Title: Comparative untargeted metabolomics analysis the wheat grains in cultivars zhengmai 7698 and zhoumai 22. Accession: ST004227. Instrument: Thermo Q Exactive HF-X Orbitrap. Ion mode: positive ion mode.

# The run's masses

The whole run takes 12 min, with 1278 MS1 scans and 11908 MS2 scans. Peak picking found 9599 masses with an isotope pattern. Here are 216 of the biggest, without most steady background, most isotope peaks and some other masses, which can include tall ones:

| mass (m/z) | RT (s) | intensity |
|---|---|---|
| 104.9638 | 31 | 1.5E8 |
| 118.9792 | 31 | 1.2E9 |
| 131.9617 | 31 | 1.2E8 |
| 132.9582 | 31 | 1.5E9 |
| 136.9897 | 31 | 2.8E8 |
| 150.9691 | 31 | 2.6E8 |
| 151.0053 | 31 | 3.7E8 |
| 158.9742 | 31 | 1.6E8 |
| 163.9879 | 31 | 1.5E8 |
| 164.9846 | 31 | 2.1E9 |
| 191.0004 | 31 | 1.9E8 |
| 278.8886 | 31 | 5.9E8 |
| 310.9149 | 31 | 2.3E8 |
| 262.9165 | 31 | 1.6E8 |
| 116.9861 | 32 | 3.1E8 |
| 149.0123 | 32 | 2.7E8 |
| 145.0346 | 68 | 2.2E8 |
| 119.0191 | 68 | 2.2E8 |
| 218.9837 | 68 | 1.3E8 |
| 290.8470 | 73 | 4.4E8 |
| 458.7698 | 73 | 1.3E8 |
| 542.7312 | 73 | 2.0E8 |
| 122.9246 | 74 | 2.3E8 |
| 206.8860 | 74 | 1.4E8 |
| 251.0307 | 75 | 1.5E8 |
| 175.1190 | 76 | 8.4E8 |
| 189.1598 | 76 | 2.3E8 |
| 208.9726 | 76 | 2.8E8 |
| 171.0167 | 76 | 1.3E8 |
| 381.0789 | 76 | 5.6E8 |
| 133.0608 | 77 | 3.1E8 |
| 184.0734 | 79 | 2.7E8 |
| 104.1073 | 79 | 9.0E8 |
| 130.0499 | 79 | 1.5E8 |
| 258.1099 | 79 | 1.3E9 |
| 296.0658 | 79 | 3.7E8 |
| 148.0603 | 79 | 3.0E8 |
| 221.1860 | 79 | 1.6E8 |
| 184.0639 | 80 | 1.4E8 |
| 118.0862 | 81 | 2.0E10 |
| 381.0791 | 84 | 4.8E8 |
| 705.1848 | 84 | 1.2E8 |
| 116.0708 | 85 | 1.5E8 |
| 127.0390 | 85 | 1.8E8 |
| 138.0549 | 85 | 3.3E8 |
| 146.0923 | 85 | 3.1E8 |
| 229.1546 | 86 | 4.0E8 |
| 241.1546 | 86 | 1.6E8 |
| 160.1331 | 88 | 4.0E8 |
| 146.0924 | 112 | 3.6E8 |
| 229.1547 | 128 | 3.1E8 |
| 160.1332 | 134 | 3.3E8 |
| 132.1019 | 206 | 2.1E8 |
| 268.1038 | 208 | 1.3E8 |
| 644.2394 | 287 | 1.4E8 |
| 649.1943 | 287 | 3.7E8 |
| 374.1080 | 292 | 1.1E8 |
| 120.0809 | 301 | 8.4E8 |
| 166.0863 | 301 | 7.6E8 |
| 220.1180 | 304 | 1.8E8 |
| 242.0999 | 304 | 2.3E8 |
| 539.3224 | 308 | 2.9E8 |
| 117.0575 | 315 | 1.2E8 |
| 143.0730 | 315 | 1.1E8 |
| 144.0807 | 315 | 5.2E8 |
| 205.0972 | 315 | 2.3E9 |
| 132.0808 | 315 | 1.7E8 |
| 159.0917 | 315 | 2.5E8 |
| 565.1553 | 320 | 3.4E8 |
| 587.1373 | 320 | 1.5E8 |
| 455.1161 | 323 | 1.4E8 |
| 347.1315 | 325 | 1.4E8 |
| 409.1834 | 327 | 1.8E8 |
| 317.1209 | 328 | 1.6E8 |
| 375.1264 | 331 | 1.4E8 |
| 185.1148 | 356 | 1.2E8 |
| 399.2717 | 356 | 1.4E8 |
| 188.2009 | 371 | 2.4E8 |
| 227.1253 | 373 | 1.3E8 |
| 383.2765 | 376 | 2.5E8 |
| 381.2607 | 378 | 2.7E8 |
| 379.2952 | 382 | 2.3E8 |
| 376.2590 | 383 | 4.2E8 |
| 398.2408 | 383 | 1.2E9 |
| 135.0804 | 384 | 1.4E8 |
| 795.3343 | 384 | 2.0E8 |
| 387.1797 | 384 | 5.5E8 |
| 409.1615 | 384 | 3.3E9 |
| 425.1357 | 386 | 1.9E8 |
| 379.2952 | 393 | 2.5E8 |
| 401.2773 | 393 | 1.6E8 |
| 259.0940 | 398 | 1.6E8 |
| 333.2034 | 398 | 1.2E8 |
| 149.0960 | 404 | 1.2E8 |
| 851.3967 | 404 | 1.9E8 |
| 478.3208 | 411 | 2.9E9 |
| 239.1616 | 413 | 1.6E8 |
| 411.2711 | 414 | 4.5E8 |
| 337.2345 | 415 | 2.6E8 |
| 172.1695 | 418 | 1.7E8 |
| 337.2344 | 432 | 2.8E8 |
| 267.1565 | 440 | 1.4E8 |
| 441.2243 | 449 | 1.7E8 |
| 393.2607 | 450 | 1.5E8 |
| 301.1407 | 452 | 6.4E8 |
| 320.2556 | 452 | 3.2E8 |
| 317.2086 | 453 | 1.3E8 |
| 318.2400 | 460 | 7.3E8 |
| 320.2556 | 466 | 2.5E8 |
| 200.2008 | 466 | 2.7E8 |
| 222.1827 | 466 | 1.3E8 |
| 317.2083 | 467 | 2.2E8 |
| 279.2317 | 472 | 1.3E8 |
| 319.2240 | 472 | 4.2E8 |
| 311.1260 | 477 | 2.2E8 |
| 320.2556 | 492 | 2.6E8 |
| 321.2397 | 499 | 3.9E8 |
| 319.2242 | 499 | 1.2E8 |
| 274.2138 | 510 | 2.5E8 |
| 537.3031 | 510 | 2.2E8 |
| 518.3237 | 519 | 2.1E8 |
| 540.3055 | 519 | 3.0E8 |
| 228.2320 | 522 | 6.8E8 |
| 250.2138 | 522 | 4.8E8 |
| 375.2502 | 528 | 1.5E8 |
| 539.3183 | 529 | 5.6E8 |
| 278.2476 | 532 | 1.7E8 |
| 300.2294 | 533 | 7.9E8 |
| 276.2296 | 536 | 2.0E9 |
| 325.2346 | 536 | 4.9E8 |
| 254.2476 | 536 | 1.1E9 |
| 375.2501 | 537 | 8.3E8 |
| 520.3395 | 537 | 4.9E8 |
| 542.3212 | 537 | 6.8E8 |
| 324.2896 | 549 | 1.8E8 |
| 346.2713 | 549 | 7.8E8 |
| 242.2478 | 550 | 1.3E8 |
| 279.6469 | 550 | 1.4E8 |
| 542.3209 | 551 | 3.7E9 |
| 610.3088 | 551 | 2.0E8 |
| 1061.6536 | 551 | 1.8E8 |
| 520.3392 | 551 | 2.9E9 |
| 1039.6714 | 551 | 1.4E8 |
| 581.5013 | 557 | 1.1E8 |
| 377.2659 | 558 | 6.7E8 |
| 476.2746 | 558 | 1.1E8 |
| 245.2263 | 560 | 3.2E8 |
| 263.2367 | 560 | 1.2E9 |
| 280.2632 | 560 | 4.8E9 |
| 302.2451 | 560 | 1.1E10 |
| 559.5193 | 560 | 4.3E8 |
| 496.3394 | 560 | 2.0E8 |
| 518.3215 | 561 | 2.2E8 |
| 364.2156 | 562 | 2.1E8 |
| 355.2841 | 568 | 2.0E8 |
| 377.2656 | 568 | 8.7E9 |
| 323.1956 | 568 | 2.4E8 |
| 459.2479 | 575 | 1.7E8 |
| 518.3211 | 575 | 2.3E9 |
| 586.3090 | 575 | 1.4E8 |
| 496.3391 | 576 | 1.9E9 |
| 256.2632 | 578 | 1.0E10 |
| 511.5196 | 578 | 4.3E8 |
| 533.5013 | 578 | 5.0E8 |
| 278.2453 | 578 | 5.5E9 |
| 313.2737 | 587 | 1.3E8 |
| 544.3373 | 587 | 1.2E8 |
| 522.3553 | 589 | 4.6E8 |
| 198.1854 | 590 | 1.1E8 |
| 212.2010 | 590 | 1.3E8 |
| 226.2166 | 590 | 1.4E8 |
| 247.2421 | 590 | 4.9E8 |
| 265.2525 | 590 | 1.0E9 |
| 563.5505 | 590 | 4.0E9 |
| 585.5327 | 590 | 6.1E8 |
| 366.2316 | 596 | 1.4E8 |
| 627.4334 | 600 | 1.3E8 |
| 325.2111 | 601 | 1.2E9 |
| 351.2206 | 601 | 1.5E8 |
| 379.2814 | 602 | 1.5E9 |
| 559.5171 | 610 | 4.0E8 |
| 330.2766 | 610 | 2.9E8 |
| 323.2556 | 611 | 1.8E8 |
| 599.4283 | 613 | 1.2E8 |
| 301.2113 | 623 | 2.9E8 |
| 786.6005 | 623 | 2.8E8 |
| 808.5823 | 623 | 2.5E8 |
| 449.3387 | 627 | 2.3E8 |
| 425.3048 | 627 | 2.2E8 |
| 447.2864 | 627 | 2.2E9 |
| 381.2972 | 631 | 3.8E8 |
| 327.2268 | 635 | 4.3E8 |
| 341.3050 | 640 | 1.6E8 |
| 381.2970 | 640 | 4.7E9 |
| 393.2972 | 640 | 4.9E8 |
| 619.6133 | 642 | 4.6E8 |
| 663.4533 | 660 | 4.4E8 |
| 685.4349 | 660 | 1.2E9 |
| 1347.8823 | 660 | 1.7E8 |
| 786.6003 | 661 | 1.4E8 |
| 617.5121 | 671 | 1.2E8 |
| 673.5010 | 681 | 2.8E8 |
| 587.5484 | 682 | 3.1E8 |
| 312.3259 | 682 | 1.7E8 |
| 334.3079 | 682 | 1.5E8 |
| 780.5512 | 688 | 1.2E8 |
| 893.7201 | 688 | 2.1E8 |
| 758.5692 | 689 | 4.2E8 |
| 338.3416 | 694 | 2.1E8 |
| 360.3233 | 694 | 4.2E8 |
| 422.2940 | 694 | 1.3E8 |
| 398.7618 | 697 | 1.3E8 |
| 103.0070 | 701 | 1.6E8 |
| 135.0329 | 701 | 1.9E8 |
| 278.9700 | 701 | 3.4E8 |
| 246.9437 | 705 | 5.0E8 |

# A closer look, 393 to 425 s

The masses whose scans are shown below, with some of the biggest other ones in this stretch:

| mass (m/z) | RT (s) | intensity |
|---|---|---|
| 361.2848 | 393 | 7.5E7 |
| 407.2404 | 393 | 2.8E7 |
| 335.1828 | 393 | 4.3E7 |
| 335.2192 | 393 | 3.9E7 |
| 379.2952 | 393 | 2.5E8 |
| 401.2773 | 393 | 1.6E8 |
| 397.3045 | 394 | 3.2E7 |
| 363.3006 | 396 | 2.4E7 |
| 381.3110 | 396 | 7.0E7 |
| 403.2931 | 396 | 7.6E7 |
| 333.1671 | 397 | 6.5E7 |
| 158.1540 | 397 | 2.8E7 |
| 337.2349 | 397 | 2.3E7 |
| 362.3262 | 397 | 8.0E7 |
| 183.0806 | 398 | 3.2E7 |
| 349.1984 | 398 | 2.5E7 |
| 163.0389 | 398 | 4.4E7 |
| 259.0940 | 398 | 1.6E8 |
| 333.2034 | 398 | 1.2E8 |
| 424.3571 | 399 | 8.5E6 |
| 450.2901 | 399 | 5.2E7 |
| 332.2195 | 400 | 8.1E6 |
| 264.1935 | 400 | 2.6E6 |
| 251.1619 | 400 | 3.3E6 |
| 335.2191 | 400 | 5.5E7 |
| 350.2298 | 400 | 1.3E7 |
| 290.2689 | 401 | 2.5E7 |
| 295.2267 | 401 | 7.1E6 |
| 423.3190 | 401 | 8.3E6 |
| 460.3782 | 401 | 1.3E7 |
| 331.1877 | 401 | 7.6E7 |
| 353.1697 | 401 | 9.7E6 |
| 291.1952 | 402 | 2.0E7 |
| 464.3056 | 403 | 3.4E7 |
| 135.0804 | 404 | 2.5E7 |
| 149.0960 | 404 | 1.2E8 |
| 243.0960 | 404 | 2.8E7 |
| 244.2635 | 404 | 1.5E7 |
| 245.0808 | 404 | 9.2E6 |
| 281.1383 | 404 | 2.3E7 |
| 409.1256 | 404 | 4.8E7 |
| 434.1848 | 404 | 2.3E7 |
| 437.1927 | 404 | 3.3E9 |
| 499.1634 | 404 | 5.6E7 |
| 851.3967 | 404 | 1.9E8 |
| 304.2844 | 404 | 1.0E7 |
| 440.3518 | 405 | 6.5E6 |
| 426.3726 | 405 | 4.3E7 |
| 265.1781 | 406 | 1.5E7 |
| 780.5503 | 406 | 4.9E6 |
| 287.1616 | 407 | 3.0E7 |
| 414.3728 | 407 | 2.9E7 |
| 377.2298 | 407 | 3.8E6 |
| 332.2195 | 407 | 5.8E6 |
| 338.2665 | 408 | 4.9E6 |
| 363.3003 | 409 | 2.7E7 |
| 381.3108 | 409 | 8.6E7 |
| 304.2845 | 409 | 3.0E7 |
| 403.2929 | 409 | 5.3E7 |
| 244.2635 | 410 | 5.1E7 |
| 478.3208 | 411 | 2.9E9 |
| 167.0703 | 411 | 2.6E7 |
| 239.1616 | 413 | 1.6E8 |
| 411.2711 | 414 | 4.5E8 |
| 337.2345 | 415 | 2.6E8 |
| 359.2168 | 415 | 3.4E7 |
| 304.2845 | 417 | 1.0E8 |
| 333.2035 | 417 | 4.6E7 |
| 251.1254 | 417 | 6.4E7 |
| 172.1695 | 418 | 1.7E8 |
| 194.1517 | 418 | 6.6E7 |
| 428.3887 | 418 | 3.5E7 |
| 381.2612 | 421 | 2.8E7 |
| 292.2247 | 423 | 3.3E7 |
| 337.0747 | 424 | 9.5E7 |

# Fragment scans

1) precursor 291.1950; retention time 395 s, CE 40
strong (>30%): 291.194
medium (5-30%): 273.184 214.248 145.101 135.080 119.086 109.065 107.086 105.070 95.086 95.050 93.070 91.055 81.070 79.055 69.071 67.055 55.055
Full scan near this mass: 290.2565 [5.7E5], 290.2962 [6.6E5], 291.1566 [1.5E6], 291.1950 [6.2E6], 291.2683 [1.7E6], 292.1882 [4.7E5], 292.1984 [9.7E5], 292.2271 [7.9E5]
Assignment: Mass differences fit H2O to 273.184. Low-mass fragments fit 145.101 C11H13+, 135.080 C9H11O+, 119.086 C9H11+, 109.065 C7H9O+, 107.086 C8H11+, 105.070 C8H9+, 95.086 C7H11+, 95.050 C6H7O+, 93.070 C7H9+, 91.055 C7H7+, 81.070 C6H9+, 79.055 C6H7+, 69.071 C5H9+, 67.055 C5H7+. Formula: undetermined. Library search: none.

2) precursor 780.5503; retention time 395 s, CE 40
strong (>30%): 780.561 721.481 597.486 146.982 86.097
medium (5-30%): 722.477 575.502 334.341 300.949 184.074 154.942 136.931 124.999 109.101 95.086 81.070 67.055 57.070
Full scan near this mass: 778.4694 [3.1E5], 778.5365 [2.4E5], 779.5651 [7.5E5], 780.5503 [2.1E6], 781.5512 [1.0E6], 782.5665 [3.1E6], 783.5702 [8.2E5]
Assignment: Likely formula C42H80NO8P ([M+Na]+, ion C42H80NNaO8P+). Confidence 0.87.
Peaks:
780.561: precursor
722.477: C38H70NNaO8P+ (loss of C4H10)
721.481: C39H71NaO8P+ (loss of C3H9N)
575.502: C35H68NaO4+
146.982: C2H5NaO4P+
109.101: C8H13+
95.086: C7H11+
86.097: C5H12N+
81.070: C6H9+
67.055: C5H7+
57.070: C4H9+

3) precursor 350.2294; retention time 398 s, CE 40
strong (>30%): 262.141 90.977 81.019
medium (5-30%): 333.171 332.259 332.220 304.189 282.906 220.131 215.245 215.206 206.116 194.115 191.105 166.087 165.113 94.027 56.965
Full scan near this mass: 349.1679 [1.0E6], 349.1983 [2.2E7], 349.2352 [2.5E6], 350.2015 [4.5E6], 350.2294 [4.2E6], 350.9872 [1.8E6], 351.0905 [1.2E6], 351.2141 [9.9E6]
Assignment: Best ion formula, uncertain: C18H33NNaO4+. Another ion of the same compound would help confirm this. Confidence 0.59. The spectrum may be mixed.
Peaks:
332.220: C18H31NNaO3+ (loss of H2O)
304.189: C16H27NNaO3+ (loss of C2H6O)
262.141: C13H21NNaO3+ (loss of C5H12O)
220.131: C11H19NNaO2+
206.116: C10H17NNaO2+
194.115: C9H17NNaO2+
191.105: C10H16NaO2+
166.087: C9H12NO2+
165.113: C7H17O4+
94.027: C3H5NNaO+

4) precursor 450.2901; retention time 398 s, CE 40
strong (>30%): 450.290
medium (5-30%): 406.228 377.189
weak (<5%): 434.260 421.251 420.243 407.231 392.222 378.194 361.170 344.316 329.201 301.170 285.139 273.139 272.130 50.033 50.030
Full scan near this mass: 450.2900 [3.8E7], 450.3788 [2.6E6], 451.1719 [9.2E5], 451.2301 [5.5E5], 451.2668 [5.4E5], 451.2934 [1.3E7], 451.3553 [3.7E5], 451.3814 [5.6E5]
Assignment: The ion is C31H36N3+. Confidence 0.93.
Peaks:
450.290: precursor
434.260: C30H32N3+ (loss of CH4)
406.228: C28H28N3+ (loss of C3H8)
301.170: C21H21N2+
285.139: C20H17N2+
273.139: C19H17N2+

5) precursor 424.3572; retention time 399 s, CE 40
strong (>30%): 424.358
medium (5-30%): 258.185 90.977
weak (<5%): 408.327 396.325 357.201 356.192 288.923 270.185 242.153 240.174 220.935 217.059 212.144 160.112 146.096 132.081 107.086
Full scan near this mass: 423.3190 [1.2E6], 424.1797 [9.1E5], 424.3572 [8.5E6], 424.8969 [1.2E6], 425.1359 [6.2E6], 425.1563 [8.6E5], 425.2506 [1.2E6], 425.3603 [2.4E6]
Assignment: The ion is C29H46NO+. Another ion of the same compound would help confirm this. Confidence 0.93.
Peaks:
424.358: precursor
408.327: C28H42NO+ (loss of CH4)
258.185: C17H24NO+
240.174: C17H22N+
212.144: C15H18N+
160.112: C11H14N+
146.096: C10H12N+
132.081: C9H10N+
107.086: C8H11+

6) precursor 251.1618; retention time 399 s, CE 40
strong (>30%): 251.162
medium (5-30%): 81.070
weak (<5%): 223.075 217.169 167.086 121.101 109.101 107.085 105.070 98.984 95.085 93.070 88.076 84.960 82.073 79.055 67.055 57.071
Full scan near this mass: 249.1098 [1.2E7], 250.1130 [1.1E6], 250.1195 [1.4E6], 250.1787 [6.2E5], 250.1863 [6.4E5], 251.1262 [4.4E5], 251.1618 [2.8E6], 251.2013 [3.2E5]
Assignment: Low-mass fragments fit 109.101 C8H13+, 95.085 C7H11+, 88.076 C4H10NO+, 81.070 C6H9+, 67.055 C5H7+, 57.071 C4H9+. Formula: undetermined. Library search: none.

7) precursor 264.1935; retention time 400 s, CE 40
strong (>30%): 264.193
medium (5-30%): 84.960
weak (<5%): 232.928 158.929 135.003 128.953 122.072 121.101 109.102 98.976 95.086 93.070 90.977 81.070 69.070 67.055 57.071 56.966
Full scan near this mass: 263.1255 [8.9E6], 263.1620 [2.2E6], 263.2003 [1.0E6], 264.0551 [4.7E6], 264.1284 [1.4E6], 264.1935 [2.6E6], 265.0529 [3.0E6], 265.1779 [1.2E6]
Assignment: The ion is C14H27NNaO2+. Another ion of the same compound would help confirm this. The spectrum may be mixed.

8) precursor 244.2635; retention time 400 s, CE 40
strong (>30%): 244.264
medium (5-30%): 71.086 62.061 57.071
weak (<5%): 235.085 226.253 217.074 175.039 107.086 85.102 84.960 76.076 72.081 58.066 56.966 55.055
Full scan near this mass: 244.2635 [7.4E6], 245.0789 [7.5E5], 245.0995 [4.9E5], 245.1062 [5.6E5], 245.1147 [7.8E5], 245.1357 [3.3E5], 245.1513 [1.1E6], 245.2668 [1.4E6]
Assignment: Likely formula C15H33NO ([M+H]+, ion C15H34NO+). Confidence 0.86.
Peaks:
244.264: precursor
226.253: C15H32N+ (loss of H2O)
85.102: C6H13+
76.076: C3H10NO+
72.081: C4H10N+
71.086: C5H11+
62.061: C2H8NO+
58.066: C3H8N+
57.071: C4H9+
55.055: C4H7+

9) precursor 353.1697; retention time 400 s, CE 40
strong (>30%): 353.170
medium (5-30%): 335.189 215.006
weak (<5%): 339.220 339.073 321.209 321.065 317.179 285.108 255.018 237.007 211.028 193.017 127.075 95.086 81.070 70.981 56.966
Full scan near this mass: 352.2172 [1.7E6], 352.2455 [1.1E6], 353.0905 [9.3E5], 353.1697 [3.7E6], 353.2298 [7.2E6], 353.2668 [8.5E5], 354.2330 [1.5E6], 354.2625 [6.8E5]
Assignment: Mass differences fit C5H8 to 285.108. Low-mass fragments fit 95.086 C7H11+, 81.070 C6H9+. Formula: undetermined. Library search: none. The spectrum may be mixed.

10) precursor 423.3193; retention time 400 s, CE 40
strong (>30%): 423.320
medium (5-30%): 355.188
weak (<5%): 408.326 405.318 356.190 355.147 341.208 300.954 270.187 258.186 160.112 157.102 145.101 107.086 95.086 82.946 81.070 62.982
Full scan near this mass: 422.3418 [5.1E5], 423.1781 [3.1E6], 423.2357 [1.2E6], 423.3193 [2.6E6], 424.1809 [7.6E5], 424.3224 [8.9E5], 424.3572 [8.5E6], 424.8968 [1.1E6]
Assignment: The ion is C22H44N2NaO4+. Another ion of the same compound would help confirm this. The spectrum may be mixed.

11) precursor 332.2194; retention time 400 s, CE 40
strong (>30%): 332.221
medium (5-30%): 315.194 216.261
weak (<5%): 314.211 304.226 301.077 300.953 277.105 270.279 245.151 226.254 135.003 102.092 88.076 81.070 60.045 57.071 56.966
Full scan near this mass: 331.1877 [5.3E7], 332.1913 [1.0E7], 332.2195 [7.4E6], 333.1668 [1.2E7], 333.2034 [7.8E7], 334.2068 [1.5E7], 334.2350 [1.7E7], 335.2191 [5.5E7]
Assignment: Mass differences fit NH3 to 315.194. Low-mass fragments fit 102.092 C5H12NO+, 88.076 C4H10NO+, 81.070 C6H9+, 60.045 C2H6NO+. Formula: undetermined. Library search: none. The spectrum may be mixed.

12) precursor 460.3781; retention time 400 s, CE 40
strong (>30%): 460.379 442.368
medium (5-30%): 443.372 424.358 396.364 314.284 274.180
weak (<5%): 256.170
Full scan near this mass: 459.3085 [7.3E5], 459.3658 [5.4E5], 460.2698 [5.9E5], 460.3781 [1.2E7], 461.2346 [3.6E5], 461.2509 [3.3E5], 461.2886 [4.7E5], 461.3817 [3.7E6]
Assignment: Likely formula C29H49NO3 ([M+H]+, ion C29H50NO3+). Confidence 0.75.
Peaks:
460.379: precursor
442.368: C29H48NO2+ (loss of H2O)
424.358: C29H46NO+ (loss of 2 H2O)
396.364: C28H46N+ (loss of CH2O2 + H2O)
314.284: C22H36N+
274.180: C17H24NO2+

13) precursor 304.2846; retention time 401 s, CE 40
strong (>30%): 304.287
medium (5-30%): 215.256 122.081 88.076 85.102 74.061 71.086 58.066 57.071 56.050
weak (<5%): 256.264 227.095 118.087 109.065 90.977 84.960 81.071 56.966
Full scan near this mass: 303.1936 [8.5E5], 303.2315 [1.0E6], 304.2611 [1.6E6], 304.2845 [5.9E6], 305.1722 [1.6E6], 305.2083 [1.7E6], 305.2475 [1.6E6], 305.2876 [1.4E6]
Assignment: Likely formula C17H37NO3 ([M+H]+, ion C17H38NO3+). Confidence 0.79. Likely class: Organonitrogen compounds.
Ranked candidates for C17H37NO3 [M+H]+:
N,N-bis(2-hydroxyethyl)tridecan-1-amine oxide, CCCCCCCCCCCCC[N+]([O-])(CCO)CCO, p=0.49
not listed, p=0.51
Peaks:
304.287: precursor
256.264: C16H34NO+ (loss of CH4O2)
122.081: C4H12NO3+
118.087: C5H12NO2+
109.065: C7H9O+
88.076: C4H10NO+
85.102: C6H13+
81.071: C6H9+
74.061: C3H8NO+
71.086: C5H11+
58.066: C3H8N+
57.071: C4H9+
56.050: C3H6N+

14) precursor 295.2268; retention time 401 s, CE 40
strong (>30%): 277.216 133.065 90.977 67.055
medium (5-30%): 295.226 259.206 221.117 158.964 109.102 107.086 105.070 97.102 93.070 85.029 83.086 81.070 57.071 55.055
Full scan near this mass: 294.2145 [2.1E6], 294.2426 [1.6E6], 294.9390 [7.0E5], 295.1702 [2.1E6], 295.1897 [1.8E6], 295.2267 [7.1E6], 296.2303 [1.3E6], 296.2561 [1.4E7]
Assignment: The ion is C18H31O3+. Confidence 1.00.
Peaks:
295.226: precursor
277.216: C18H29O2+ (loss of H2O)
259.206: C18H27O+ (loss of 2 H2O)
133.065: C9H9O+
109.102: C8H13+
107.086: C8H11+
105.070: C8H9+
97.102: C7H13+
93.070: C7H9+
85.029: C4H5O2+
83.086: C6H11+
81.070: C6H9+
67.055: C5H7+
57.071: C4H9+
55.055: C4H7+

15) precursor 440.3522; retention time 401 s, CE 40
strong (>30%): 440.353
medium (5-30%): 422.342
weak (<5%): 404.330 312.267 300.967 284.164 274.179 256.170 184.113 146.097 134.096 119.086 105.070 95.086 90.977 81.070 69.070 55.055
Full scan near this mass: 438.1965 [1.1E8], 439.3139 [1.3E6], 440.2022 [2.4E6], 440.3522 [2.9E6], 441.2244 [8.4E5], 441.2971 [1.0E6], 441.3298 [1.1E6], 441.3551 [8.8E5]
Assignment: Best ion formula, uncertain: C29H46NO2+. This scan alone may not settle the call. Confidence 0.72.
Peaks:
440.353: precursor
422.342: C29H44NO+ (loss of H2O)
284.164: C18H22NO2+
256.170: C17H22NO+
184.113: C13H14N+
146.097: C10H12N+
119.086: C9H11+
105.070: C8H9+
95.086: C7H11+
81.070: C6H9+
69.070: C5H9+
55.055: C4H7+

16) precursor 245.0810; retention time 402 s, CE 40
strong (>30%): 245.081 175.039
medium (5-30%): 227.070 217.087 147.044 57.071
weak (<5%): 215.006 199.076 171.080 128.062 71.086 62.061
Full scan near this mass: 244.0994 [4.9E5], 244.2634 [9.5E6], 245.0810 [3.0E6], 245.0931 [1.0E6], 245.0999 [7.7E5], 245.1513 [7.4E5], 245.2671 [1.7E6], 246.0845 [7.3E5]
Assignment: The ion is C14H13O4+. Confidence 1.00.
Peaks:
245.081: precursor
227.070: C14H11O3+ (loss of H2O)
217.087: C13H13O3+ (loss of CO)
199.076: C13H11O2+ (loss of CH2O2)
175.039: C10H7O3+ (loss of C4H6O)
171.080: C12H11O+ (loss of C2H2O3)
147.044: C9H7O2+ (loss of C5H6O2)

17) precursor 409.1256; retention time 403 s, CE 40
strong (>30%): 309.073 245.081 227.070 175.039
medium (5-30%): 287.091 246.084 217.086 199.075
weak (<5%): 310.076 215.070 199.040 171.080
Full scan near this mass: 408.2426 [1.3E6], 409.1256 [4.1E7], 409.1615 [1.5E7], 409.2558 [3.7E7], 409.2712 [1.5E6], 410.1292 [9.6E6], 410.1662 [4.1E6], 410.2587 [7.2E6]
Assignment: (9-acetyloxy-8,8-dimethyl-2-oxo-9,10-dihydropyrano[2,3-f]chromen-10-yl) (Z)-2-methylbut-2-enoate, C21H22O7, [M+Na]+, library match (level 2). SMILES C(C)(=CC)C(=O)OC1c2c(ccc3ccc(=O)oc23)OC(C)(C)C1OC(C)=O.
Peaks:
287.091: C14H16NaO5+
245.081: C14H13O4+
227.070: C14H11O3+
217.086: C13H13O3+
199.075: C13H11O2+
199.040: C12H7O3+
175.039: C10H7O3+
171.080: C12H11O+

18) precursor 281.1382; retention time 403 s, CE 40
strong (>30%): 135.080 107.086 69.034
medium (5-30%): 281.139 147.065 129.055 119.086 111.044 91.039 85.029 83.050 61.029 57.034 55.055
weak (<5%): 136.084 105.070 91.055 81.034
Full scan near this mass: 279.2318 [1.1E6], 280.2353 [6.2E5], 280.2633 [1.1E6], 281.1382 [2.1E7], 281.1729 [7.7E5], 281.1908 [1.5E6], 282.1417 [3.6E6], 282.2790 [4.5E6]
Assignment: The ion is C15H21O5+. Confidence 1.00.
Ranked candidates for C15H22O6 [M+H-H2O]+:
Cc1ccc(C2OC(CO)C(O)C(C(O)CO)O2)cc1C, p=0.27
Cc1ccc(C2OCC(O)C(C(O)C(O)CO)O2)cc1C, p=0.09
Cc1ccc(C2OCC(O)C(C(O)C(O)CO)O2)c(C)c1, p=0.07
not listed, p=0.57
Peaks:
281.139: precursor
147.065: C6H11O4+
135.080: C9H11O+
129.055: C6H9O3+
119.086: C9H11+
111.044: C6H7O2+
107.086: C8H11+
105.070: C8H9+
91.055: C7H7+
91.039: C3H7O3+
85.029: C4H5O2+
83.050: C5H7O+
81.034: C5H5O+
69.034: C4H5O+
61.029: C2H5O2+
57.034: C3H5O+
55.055: C4H7+

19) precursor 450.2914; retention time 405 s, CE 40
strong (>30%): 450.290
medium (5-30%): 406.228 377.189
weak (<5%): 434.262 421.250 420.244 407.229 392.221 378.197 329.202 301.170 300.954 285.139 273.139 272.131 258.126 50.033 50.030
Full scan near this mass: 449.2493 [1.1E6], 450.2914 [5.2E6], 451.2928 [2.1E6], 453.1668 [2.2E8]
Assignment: The ion is C31H36N3+. Confidence 0.93.
Peaks:
450.290: precursor
420.244: C29H30N3+ (loss of C2H6)
406.228: C28H28N3+ (loss of C3H8)
378.197: C26H24N3+ (loss of C5H12)
329.202: C23H25N2+
301.170: C21H21N2+
285.139: C20H17N2+
273.139: C19H17N2+

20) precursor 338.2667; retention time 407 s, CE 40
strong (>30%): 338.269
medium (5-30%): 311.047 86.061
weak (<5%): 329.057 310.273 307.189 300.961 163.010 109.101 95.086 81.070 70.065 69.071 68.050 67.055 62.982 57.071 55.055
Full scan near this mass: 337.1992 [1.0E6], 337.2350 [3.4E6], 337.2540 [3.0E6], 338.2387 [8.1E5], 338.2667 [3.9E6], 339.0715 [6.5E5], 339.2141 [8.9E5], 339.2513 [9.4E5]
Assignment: The ion is C18H37NNaO3+. Another ion of the same compound would help confirm this. Confidence 0.95.
Peaks:
338.269: precursor
310.273: C17H37NNaO2+ (loss of CO)
109.101: C8H13+
95.086: C7H11+
86.061: C4H8NO+
81.070: C6H9+
70.065: C4H8N+
69.071: C5H9+
68.050: C4H6N+
67.055: C5H7+
57.071: C4H9+
55.055: C4H7+

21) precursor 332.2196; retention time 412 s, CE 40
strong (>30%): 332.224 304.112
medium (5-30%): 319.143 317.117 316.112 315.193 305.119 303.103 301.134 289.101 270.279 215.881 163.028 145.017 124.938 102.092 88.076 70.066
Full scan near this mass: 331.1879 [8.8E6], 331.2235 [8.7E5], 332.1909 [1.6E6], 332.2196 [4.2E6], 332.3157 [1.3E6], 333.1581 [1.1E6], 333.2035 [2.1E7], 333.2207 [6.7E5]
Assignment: Low-mass fragments fit 102.092 C5H12NO+, 88.076 C4H10NO+, 70.066 C4H8N+. Formula: undetermined. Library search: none.

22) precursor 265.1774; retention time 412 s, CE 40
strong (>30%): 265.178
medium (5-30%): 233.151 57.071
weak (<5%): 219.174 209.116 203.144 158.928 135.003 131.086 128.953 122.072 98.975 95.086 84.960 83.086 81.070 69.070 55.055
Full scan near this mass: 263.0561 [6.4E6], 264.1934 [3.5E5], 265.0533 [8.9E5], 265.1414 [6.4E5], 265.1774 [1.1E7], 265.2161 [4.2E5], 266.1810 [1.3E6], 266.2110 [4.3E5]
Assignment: Best ion formula, uncertain: C14H26NaO3+. Confidence 0.63.
Peaks:
265.178: precursor
233.151: C13H22NaO2+ (loss of CH4O)
209.116: C10H18NaO3+ (loss of C4H8)
131.086: C10H11+
95.086: C7H11+
83.086: C6H11+
81.070: C6H9+
69.070: C5H9+
57.071: C4H9+
55.055: C4H7+

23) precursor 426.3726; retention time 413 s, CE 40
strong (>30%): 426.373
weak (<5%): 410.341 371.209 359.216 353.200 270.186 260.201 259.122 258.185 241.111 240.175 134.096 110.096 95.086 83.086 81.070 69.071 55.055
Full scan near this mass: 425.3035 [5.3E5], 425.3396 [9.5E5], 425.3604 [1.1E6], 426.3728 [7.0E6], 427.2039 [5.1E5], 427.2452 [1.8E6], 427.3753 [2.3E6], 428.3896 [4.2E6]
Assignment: Best ion formula, uncertain: C29H48NO+. This scan alone may not settle the call. Confidence 0.75.
Peaks:
426.373: precursor
270.186: C18H24NO+
260.201: C17H26NO+
258.185: C17H24NO+
240.175: C17H22N+
134.096: C9H12N+
110.096: C7H12N+
95.086: C7H11+
83.086: C6H11+
81.070: C6H9+
69.071: C5H9+
55.055: C4H7+

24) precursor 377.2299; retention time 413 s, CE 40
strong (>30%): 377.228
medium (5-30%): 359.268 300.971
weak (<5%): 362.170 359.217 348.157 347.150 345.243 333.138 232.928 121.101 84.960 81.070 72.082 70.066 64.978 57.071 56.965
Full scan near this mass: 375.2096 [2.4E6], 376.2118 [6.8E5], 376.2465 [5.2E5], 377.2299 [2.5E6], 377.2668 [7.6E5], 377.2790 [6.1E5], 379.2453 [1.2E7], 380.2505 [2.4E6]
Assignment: Low-mass fragments fit 81.070 C6H9+, 72.082 C4H10N+, 70.066 C4H8N+. Formula: undetermined. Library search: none.

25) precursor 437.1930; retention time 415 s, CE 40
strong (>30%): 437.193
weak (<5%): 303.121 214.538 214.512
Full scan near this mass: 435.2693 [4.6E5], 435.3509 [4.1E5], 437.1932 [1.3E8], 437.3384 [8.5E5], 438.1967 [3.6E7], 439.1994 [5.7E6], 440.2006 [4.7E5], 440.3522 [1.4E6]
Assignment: The ion is C24H30NaO6+. This scan alone may not settle the call.

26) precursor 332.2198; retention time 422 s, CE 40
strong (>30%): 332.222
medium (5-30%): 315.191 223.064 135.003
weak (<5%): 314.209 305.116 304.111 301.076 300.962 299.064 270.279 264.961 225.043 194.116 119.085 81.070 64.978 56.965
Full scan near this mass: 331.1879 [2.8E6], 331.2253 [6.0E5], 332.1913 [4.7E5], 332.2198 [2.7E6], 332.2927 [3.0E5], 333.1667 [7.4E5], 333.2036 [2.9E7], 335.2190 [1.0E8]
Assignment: Reads as metal adduct ion. This scan alone may not settle the call. Confidence 0.80.

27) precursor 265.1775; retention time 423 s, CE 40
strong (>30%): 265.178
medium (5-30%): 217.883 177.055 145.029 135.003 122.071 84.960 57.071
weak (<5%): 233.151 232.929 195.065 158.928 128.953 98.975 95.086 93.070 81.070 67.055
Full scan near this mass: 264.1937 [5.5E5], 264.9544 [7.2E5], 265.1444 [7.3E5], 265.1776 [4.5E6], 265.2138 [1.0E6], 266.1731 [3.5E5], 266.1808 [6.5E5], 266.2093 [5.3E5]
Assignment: Best ion formula, uncertain: C14H26NaO3+. This scan alone may not settle the call.

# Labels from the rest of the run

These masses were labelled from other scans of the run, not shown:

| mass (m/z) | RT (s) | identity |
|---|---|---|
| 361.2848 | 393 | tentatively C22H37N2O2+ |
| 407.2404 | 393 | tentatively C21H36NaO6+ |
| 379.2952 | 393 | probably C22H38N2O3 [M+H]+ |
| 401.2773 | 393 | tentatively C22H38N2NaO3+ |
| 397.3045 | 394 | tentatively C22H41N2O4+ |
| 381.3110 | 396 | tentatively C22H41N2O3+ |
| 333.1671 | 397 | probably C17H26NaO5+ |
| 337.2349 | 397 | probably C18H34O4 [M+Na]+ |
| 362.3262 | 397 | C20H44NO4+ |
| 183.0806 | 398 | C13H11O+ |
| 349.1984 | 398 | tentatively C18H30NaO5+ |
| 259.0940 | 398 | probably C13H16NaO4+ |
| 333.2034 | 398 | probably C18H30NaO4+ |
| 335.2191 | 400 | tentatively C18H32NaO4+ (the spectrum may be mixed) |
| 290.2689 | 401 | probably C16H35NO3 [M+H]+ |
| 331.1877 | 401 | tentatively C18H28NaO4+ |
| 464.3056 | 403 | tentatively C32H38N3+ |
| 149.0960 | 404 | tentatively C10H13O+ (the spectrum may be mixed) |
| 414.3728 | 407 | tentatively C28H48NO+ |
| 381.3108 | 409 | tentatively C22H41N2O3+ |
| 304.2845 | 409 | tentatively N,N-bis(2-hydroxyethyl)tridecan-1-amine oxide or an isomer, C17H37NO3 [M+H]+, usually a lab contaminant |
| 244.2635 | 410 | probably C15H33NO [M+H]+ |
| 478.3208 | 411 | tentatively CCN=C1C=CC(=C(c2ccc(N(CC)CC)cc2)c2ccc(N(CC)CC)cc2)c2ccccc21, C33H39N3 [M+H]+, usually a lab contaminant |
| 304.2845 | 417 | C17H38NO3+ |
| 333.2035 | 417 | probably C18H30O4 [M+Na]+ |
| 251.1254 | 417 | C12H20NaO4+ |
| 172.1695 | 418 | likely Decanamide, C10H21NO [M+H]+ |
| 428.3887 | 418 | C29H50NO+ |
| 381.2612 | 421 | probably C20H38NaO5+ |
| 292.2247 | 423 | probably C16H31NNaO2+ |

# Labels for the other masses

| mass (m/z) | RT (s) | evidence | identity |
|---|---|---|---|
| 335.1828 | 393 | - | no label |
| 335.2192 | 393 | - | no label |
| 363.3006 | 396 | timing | probably [M+H-H2O]+ of the molecule that gives 381.3110 (tentatively C22H40N2O3) |
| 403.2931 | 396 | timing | probably [M+Na]+ of the molecule that gives 381.3110 (tentatively C22H40N2O3) |
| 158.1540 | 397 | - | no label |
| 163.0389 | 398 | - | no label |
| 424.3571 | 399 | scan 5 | probably C29H46NO+ |
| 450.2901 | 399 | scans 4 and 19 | C31H36N3+ |
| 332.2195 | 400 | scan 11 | no label |
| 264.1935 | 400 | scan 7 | probably C14H27NNaO2+ (the spectrum may be mixed) |
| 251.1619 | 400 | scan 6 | no label |
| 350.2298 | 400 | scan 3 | tentatively C18H33NNaO4+ (the spectrum may be mixed) |
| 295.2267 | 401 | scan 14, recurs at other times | C18H31O3+ (perhaps background, or a peak's tail) |
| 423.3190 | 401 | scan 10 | probably C22H44N2NaO4+ (the spectrum may be mixed) |
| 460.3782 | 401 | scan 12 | probably C29H49NO3 [M+H]+ |
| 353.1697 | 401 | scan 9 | no label |
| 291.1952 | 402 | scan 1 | no label |
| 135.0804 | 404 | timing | probably an in-source fragment of the molecule that gives 281.1383 (C15H21O5+) |
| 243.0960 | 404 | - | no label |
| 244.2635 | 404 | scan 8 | probably C15H33NO [M+H]+ |
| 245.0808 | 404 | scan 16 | C14H13O4+ |
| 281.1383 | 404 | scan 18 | C15H21O5+ |
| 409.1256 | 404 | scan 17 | putatively (9-acetyloxy-8,8-dimethyl-2-oxo-9,10-dihydropyrano[2,3-f]chromen-10-yl) (Z)-2-methylbut-2-enoate, C21H22O7 [M+Na]+ |
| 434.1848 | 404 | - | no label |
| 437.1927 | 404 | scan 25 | probably C24H30NaO6+ |
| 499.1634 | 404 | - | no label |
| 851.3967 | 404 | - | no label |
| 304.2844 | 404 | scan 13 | probably C17H37NO3 [M+H]+ |
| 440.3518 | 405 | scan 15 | tentatively C29H46NO2+ |
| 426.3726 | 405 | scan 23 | tentatively C29H48NO+ |
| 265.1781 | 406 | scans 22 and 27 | tentatively C14H26NaO3+ |
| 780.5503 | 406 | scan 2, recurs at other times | probably C42H80NO8P [M+Na]+ (perhaps background, or a peak's tail) |
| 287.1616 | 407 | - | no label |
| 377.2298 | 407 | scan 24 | no label |
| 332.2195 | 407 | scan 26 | probably a metal adduct ion |
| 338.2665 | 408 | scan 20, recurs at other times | probably C18H37NNaO3+ (perhaps background, or a peak's tail) |
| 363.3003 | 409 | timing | probably [M+H-H2O]+ of the molecule that gives 381.3108 (tentatively C22H40N2O3) |
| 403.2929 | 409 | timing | probably [M+Na]+ of the molecule that gives 381.3108 (tentatively C22H40N2O3) |
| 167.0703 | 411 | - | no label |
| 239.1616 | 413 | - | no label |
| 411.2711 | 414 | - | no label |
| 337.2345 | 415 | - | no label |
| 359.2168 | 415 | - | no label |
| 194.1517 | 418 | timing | probably [M+Na]+ of the molecule that gives 172.1695 (likely Decanamide) |
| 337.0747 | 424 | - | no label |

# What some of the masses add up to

- At 396 s, 3 masses probably come from one molecule, C22H40N2O3: 381.3110 [M+H]+, 403.2931 [M+Na]+ and 363.3006 [M+H-H2O]+.
- At 409 s, 3 masses probably come from one molecule, C22H40N2O3: 381.3108 [M+H]+, 403.2929 [M+Na]+ and 363.3003 [M+H-H2O]+.
- At 418 s, 2 masses probably come from one molecule, likely Decanamide (C10H21NO): 172.1695 [M+H]+ and 194.1517 [M+Na]+.